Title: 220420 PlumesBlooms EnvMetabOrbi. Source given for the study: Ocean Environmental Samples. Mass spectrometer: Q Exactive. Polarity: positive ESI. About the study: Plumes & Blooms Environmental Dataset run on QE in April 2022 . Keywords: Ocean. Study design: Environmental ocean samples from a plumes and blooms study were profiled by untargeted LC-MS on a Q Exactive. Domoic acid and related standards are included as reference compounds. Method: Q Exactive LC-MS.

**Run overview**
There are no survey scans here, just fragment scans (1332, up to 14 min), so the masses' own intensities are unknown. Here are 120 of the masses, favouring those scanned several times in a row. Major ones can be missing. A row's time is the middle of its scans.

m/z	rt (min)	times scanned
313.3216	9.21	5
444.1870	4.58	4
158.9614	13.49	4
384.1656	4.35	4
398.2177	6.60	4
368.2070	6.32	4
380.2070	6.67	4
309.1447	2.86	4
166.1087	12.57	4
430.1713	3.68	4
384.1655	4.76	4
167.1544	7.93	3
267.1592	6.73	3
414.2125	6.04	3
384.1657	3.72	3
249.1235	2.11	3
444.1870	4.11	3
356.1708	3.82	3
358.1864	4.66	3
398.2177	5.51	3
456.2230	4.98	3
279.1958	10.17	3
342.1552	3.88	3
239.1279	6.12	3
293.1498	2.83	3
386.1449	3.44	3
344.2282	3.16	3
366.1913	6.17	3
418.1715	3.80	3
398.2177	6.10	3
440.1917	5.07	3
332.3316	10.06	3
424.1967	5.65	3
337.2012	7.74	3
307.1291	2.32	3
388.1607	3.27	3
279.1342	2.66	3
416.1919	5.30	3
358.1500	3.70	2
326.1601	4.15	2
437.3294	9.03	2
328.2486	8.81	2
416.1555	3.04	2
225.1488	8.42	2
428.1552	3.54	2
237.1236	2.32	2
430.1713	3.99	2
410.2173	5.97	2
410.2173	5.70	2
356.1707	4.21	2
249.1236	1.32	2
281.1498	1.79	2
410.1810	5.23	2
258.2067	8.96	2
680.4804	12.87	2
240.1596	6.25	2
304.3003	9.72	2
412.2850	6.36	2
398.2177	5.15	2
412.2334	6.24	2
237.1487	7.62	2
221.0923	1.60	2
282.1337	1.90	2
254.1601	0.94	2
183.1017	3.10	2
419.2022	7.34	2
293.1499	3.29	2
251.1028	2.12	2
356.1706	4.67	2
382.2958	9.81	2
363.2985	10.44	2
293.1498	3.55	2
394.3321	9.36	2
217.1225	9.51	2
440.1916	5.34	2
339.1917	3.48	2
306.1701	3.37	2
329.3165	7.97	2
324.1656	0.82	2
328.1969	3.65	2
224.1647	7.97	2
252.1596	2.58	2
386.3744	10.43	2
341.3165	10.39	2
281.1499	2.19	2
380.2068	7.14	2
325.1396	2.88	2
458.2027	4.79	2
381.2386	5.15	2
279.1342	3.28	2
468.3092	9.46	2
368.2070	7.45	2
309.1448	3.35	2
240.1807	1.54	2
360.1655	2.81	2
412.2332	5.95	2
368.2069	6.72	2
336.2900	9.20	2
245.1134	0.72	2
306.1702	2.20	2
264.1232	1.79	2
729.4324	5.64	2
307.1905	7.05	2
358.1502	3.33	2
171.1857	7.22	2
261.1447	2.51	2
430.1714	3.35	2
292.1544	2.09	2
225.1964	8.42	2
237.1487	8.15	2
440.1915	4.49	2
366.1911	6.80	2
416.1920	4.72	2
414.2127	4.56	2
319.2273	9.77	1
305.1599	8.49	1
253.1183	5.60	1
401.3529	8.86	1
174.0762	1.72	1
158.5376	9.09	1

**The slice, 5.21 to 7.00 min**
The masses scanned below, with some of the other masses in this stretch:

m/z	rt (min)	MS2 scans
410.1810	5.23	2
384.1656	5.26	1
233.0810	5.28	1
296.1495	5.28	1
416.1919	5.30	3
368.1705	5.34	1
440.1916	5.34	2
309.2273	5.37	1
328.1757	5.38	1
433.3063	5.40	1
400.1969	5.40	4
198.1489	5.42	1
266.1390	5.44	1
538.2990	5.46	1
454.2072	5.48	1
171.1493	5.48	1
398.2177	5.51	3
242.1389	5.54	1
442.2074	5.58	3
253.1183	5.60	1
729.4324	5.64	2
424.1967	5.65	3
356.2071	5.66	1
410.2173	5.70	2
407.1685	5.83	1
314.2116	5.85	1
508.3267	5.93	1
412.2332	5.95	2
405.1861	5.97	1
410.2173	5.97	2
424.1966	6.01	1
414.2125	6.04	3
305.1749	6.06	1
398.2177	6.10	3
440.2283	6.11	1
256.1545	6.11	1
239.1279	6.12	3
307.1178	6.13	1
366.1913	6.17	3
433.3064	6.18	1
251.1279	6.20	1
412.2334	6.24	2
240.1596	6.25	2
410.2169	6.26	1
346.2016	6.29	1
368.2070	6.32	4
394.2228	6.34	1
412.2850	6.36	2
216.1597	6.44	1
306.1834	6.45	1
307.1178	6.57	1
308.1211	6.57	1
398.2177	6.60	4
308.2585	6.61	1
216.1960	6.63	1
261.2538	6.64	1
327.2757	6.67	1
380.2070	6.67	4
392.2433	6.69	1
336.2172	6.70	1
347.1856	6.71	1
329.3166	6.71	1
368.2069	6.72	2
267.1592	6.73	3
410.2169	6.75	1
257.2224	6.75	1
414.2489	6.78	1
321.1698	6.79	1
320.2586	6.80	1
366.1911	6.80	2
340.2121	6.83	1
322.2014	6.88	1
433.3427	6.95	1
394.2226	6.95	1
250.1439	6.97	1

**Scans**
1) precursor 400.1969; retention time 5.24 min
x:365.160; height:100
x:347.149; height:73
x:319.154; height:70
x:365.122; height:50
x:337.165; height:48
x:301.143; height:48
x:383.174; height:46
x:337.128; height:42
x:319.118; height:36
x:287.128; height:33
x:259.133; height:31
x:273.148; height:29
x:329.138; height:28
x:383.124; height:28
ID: Fragment formulas: 365.160 C19H25O7+, 347.149 C19H23O6+, 337.165 C18H25O6+, 319.154 C18H23O5+. C19H30NO8+; most likely C19H26O8 as [M+NH4]+. No structure assigned.

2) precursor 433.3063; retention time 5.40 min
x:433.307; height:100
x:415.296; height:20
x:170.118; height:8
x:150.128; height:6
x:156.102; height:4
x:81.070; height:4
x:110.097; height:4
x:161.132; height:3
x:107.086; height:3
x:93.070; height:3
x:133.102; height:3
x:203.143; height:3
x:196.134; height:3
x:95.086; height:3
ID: Assigned product ions: 415.296 C25H39N2O3+, 170.118 C9H16NO2+, 156.102 C8H14NO2+, 150.128 C10H16N+, 110.097 C7H12N+, 81.070 C6H9+. Composition C25H41N2O4+; not identified further.

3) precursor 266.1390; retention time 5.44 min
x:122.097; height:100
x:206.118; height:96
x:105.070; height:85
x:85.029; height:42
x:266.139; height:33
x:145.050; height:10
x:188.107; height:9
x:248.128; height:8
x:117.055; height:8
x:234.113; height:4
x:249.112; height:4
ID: Composition C14H20NO4+; not identified further.

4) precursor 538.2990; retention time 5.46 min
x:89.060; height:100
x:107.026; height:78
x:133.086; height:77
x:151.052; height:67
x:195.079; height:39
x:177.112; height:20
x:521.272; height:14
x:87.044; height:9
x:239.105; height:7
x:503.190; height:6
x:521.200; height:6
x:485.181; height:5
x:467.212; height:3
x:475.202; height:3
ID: C22H49ClNO11+; most likely C22H45ClO11 as [M+NH4]+. No structure assigned. Class: Organooxygen compounds.
Chance of each structure for C22H45ClO11 [M+NH4]+: 46% OCCOCCOCCOCCOCCOCCOCCOCCOCCOCCOCCCl | 54% other

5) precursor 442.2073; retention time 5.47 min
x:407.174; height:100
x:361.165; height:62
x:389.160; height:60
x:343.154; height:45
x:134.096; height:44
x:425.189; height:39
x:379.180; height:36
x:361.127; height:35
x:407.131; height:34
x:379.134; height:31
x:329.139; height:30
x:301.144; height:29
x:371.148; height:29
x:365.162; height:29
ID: Assigned ions: 389.160 C21H25O7+, 361.165 C20H25O6+. Composition C21H32NO9+; not identified further.

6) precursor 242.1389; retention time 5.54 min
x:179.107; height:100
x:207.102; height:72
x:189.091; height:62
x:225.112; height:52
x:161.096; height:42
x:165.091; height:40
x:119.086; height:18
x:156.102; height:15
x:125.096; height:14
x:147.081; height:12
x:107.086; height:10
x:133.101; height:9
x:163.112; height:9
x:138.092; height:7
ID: Fragment formulas: 225.112 C12H17O4+, 207.102 C12H15O3+, 189.091 C12H13O2+, 179.107 C11H15O2+, 165.091 C10H13O2+, 161.096 C11H13O+. Composition C12H20NO4+; not identified further.

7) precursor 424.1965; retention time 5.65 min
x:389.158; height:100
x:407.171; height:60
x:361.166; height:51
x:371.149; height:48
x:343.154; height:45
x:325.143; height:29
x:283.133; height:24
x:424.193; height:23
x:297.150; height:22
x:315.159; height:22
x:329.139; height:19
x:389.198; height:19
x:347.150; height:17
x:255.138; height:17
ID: Precursor loses NH3 to 407.171. Assigned ions: 407.171 C21H27O8+, 371.149 C21H23O6+, 361.166 C20H25O6+. C21H30NO8+; most likely C21H26O8 as [M+NH4]+. No structure assigned.

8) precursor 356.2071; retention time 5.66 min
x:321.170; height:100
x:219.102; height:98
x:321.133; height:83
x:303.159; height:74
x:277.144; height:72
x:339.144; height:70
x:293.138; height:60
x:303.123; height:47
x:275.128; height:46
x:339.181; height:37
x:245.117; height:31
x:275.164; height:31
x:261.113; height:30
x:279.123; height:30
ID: Peaks explained: 321.170 C18H25O5+, 303.159 C18H23O4+, 277.144 C16H21O4+. C18H30NO6+; most likely C18H26O6 as [M+NH4]+. No structure assigned.

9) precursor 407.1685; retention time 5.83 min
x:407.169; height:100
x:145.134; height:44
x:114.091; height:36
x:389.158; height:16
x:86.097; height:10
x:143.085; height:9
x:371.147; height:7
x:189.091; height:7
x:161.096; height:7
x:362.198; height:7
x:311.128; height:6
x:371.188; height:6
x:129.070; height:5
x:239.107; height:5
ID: Reads as metal adduct ion.

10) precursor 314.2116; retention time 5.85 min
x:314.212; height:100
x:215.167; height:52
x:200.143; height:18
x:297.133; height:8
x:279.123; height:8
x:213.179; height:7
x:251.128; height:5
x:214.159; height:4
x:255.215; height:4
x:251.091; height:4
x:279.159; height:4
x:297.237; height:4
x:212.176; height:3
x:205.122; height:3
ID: Assigned ions: 214.159 C15H20N+, 205.122 C13H17O2+, 200.143 C14H18N+. Composition C20H28NO2+; not identified further.

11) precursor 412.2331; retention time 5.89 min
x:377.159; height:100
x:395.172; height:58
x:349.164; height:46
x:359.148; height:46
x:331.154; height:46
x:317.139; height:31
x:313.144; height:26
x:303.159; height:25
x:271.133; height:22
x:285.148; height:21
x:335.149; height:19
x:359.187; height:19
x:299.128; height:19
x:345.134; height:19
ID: C21H34NO7+; most likely C21H30O7 as [M+NH4]+. No structure assigned.

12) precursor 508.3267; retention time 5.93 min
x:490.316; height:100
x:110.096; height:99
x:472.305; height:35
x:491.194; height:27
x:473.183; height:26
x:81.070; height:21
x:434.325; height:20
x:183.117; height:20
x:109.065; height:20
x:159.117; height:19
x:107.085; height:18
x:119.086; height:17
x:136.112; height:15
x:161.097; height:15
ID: Best ion formula, uncertain: C28H46NO7+.

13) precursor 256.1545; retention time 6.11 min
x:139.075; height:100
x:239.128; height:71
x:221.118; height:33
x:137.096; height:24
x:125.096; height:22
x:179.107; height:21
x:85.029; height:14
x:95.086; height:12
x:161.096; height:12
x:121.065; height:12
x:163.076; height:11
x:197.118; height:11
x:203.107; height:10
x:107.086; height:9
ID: Peaks explained: 239.128 C13H19O4+, 221.118 C13H17O3+, 139.075 C8H11O2+. C13H22NO4+; most likely C13H18O4 as [M+NH4]+. No structure assigned.

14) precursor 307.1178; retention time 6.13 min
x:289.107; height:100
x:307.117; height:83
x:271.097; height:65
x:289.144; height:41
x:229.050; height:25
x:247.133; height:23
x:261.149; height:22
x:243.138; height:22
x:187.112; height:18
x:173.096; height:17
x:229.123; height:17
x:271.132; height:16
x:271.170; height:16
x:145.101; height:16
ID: C16H19O6+; most likely C16H18O6 as [M+H]+. No structure assigned.

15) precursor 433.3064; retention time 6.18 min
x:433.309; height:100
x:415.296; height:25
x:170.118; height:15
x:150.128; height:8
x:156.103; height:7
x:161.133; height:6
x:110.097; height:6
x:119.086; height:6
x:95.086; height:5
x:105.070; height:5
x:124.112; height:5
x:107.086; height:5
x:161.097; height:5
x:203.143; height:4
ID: Peaks explained: 415.296 C25H39N2O3+, 170.118 C9H16NO2+. Composition C25H41N2O4+; not identified further.

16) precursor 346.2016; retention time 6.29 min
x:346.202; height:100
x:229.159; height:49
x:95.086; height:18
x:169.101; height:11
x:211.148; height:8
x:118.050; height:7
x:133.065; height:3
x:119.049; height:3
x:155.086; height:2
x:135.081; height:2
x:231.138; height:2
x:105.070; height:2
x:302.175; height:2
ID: Composition C20H28NO4+; not identified further.

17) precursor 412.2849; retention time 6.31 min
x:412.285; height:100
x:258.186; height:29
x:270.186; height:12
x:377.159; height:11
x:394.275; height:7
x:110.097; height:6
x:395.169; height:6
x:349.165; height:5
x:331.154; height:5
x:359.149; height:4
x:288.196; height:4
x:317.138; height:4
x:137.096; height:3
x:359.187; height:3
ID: Composition C26H38NO3+; not identified further.

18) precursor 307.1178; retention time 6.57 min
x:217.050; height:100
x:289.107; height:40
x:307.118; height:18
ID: Peaks explained: 289.107 C16H17O5+, 217.050 C12H9O4+. C16H19O6+; most likely C16H18O6 as [M+H]+. No structure assigned.

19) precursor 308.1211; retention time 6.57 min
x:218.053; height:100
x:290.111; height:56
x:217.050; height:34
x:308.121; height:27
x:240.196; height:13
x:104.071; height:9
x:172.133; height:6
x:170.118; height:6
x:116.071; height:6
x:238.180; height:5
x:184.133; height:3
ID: Precursor loses H2O to 290.111. Best ion formula, uncertain: C16H19O6+. The selected precursor is its M+1 isotope peak.

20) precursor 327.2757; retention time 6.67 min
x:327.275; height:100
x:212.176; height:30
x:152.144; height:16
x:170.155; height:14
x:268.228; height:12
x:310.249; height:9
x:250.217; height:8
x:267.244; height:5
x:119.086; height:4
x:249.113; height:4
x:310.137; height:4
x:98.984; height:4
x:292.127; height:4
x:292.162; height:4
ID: C17H35N4O2+; most likely C17H34N4O2 as [M+H]+. No structure assigned.

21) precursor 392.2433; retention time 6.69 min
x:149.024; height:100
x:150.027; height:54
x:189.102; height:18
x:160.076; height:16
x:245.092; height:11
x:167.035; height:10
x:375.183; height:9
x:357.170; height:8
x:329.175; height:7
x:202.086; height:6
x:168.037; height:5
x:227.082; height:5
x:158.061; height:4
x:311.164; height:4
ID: Best ion formula, uncertain: C22H34NO5+.

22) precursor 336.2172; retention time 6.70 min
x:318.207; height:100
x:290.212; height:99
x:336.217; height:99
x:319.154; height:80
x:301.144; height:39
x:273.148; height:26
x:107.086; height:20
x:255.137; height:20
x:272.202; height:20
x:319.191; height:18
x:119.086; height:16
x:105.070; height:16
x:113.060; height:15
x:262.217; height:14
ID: Composition C19H30NO4+; not identified further.

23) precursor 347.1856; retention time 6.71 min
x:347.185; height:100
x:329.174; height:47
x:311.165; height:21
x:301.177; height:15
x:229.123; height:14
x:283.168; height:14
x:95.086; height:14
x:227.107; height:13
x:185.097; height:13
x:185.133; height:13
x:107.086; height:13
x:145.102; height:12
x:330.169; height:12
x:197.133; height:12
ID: Precursor loses 2 H2O to 311.165, C6H10O5 to 185.133. Composition C20H27O5+; not identified further.

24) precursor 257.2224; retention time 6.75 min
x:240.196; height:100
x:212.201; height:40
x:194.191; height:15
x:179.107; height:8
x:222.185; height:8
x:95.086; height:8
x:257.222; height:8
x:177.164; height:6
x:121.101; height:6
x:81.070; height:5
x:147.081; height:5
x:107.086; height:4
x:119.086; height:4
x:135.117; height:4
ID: Fragment formulas: 240.196 C14H26NO2+, 222.185 C14H24NO+, 212.201 C13H26NO+, 194.191 C13H24N+. Composition C14H29N2O2+; not identified further.

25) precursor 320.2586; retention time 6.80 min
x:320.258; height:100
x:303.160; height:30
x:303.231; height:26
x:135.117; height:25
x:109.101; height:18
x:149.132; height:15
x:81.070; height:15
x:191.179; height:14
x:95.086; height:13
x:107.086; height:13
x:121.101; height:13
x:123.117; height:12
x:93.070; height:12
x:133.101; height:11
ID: Composition C20H34NO2+; not identified further.

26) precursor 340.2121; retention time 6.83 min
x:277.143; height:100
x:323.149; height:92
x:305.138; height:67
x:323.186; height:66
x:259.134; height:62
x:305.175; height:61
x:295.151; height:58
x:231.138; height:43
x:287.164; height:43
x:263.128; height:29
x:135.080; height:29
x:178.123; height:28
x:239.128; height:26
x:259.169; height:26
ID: Precursor loses NH3 to 323.186, H2O + NH3 to 305.175. Best ion formula, uncertain: C18H30NO5+.

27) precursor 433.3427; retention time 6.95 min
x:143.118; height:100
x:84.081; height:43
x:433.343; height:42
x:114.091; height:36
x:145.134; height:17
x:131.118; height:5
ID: Assigned ions: 145.134 C7H17N2O+, 143.118 C7H15N2O+, 114.091 C6H12NO+, 84.081 C5H10N+. Best ion formula, uncertain: C26H45N2O3+.

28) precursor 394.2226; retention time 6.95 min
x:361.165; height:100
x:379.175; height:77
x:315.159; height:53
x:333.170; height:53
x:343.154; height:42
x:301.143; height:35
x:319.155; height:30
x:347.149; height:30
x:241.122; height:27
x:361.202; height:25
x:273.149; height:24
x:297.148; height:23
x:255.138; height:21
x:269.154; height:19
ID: Best ion formula, uncertain: C21H32NO6+.

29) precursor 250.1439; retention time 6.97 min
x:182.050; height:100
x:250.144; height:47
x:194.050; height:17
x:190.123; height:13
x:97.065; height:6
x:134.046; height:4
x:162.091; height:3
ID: Precursor loses C2H4O2 to 190.123. Composition C14H20NO3+; not identified further. A better scan would help confirm this.

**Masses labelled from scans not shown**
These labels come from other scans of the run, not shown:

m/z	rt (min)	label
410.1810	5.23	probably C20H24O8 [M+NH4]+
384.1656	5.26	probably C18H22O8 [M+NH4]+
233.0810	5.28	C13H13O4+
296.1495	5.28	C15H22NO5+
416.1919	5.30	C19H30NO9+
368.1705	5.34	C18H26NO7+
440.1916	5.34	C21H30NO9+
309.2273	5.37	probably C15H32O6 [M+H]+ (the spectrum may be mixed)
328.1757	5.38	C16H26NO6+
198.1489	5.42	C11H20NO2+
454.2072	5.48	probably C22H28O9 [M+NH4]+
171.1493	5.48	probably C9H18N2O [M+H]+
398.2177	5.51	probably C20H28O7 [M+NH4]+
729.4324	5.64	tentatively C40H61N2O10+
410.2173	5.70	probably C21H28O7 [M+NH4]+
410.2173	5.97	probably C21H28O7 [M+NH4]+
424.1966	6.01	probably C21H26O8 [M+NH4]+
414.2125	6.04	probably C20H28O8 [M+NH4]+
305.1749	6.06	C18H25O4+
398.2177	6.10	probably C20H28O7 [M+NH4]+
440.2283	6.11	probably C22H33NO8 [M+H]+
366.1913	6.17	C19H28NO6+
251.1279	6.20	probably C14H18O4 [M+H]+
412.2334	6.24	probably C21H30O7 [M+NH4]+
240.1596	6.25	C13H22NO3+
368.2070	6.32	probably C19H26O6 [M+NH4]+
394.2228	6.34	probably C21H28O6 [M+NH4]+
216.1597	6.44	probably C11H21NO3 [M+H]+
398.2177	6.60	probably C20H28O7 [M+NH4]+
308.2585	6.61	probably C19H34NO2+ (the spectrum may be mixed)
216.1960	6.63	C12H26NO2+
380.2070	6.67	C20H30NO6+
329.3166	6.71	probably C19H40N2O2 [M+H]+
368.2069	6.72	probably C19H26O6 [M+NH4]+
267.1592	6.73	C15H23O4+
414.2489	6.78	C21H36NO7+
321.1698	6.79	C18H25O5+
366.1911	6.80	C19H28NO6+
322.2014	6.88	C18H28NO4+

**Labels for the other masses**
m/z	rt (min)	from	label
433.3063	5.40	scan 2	C25H41N2O4+
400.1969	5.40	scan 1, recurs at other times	probably C19H26O8 [M+NH4]+ (perhaps background, or a peak's tail)
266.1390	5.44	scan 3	C14H20NO4+
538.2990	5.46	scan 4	probably C22H45ClO11 [M+NH4]+, in a PEG-type series, so probably a contaminant
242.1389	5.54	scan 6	C12H20NO4+
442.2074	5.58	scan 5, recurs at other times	C21H32NO9+ (perhaps background, or a peak's tail)
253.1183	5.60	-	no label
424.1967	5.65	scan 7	probably C21H26O8 [M+NH4]+
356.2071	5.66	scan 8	probably C18H26O6 [M+NH4]+
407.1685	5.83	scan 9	probably a metal adduct ion
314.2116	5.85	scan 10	C20H28NO2+
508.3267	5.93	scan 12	tentatively C28H46NO7+
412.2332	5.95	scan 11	probably C21H30O7 [M+NH4]+
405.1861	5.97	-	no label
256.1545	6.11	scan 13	probably C13H18O4 [M+NH4]+
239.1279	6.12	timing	probably [M+H]+ of the molecule that gives 256.1545 (C13H18O4)
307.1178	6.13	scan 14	probably C16H18O6 [M+H]+
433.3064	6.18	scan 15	C25H41N2O4+
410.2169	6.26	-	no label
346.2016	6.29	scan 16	C20H28NO4+
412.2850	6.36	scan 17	C26H38NO3+
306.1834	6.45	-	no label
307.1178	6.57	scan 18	probably C16H18O6 [M+H]+
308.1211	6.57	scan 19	perhaps an isotope peak of C16H19O6+
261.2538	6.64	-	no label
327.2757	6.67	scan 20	probably C17H34N4O2 [M+H]+
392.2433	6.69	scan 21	tentatively C22H34NO5+
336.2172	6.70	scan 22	C19H30NO4+
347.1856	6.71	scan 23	C20H27O5+
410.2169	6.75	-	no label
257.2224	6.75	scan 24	C14H29N2O2+
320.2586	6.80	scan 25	C20H34NO2+
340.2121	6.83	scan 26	tentatively C18H30NO5+
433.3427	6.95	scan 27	tentatively C26H45N2O3+
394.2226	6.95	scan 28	tentatively C21H32NO6+
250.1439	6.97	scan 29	probably C14H20NO3+

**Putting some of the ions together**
- At 6.11 min, 2 masses probably come from one molecule, C13H18O4: 256.1545 [M+NH4]+ and 239.1279 [M+H]+.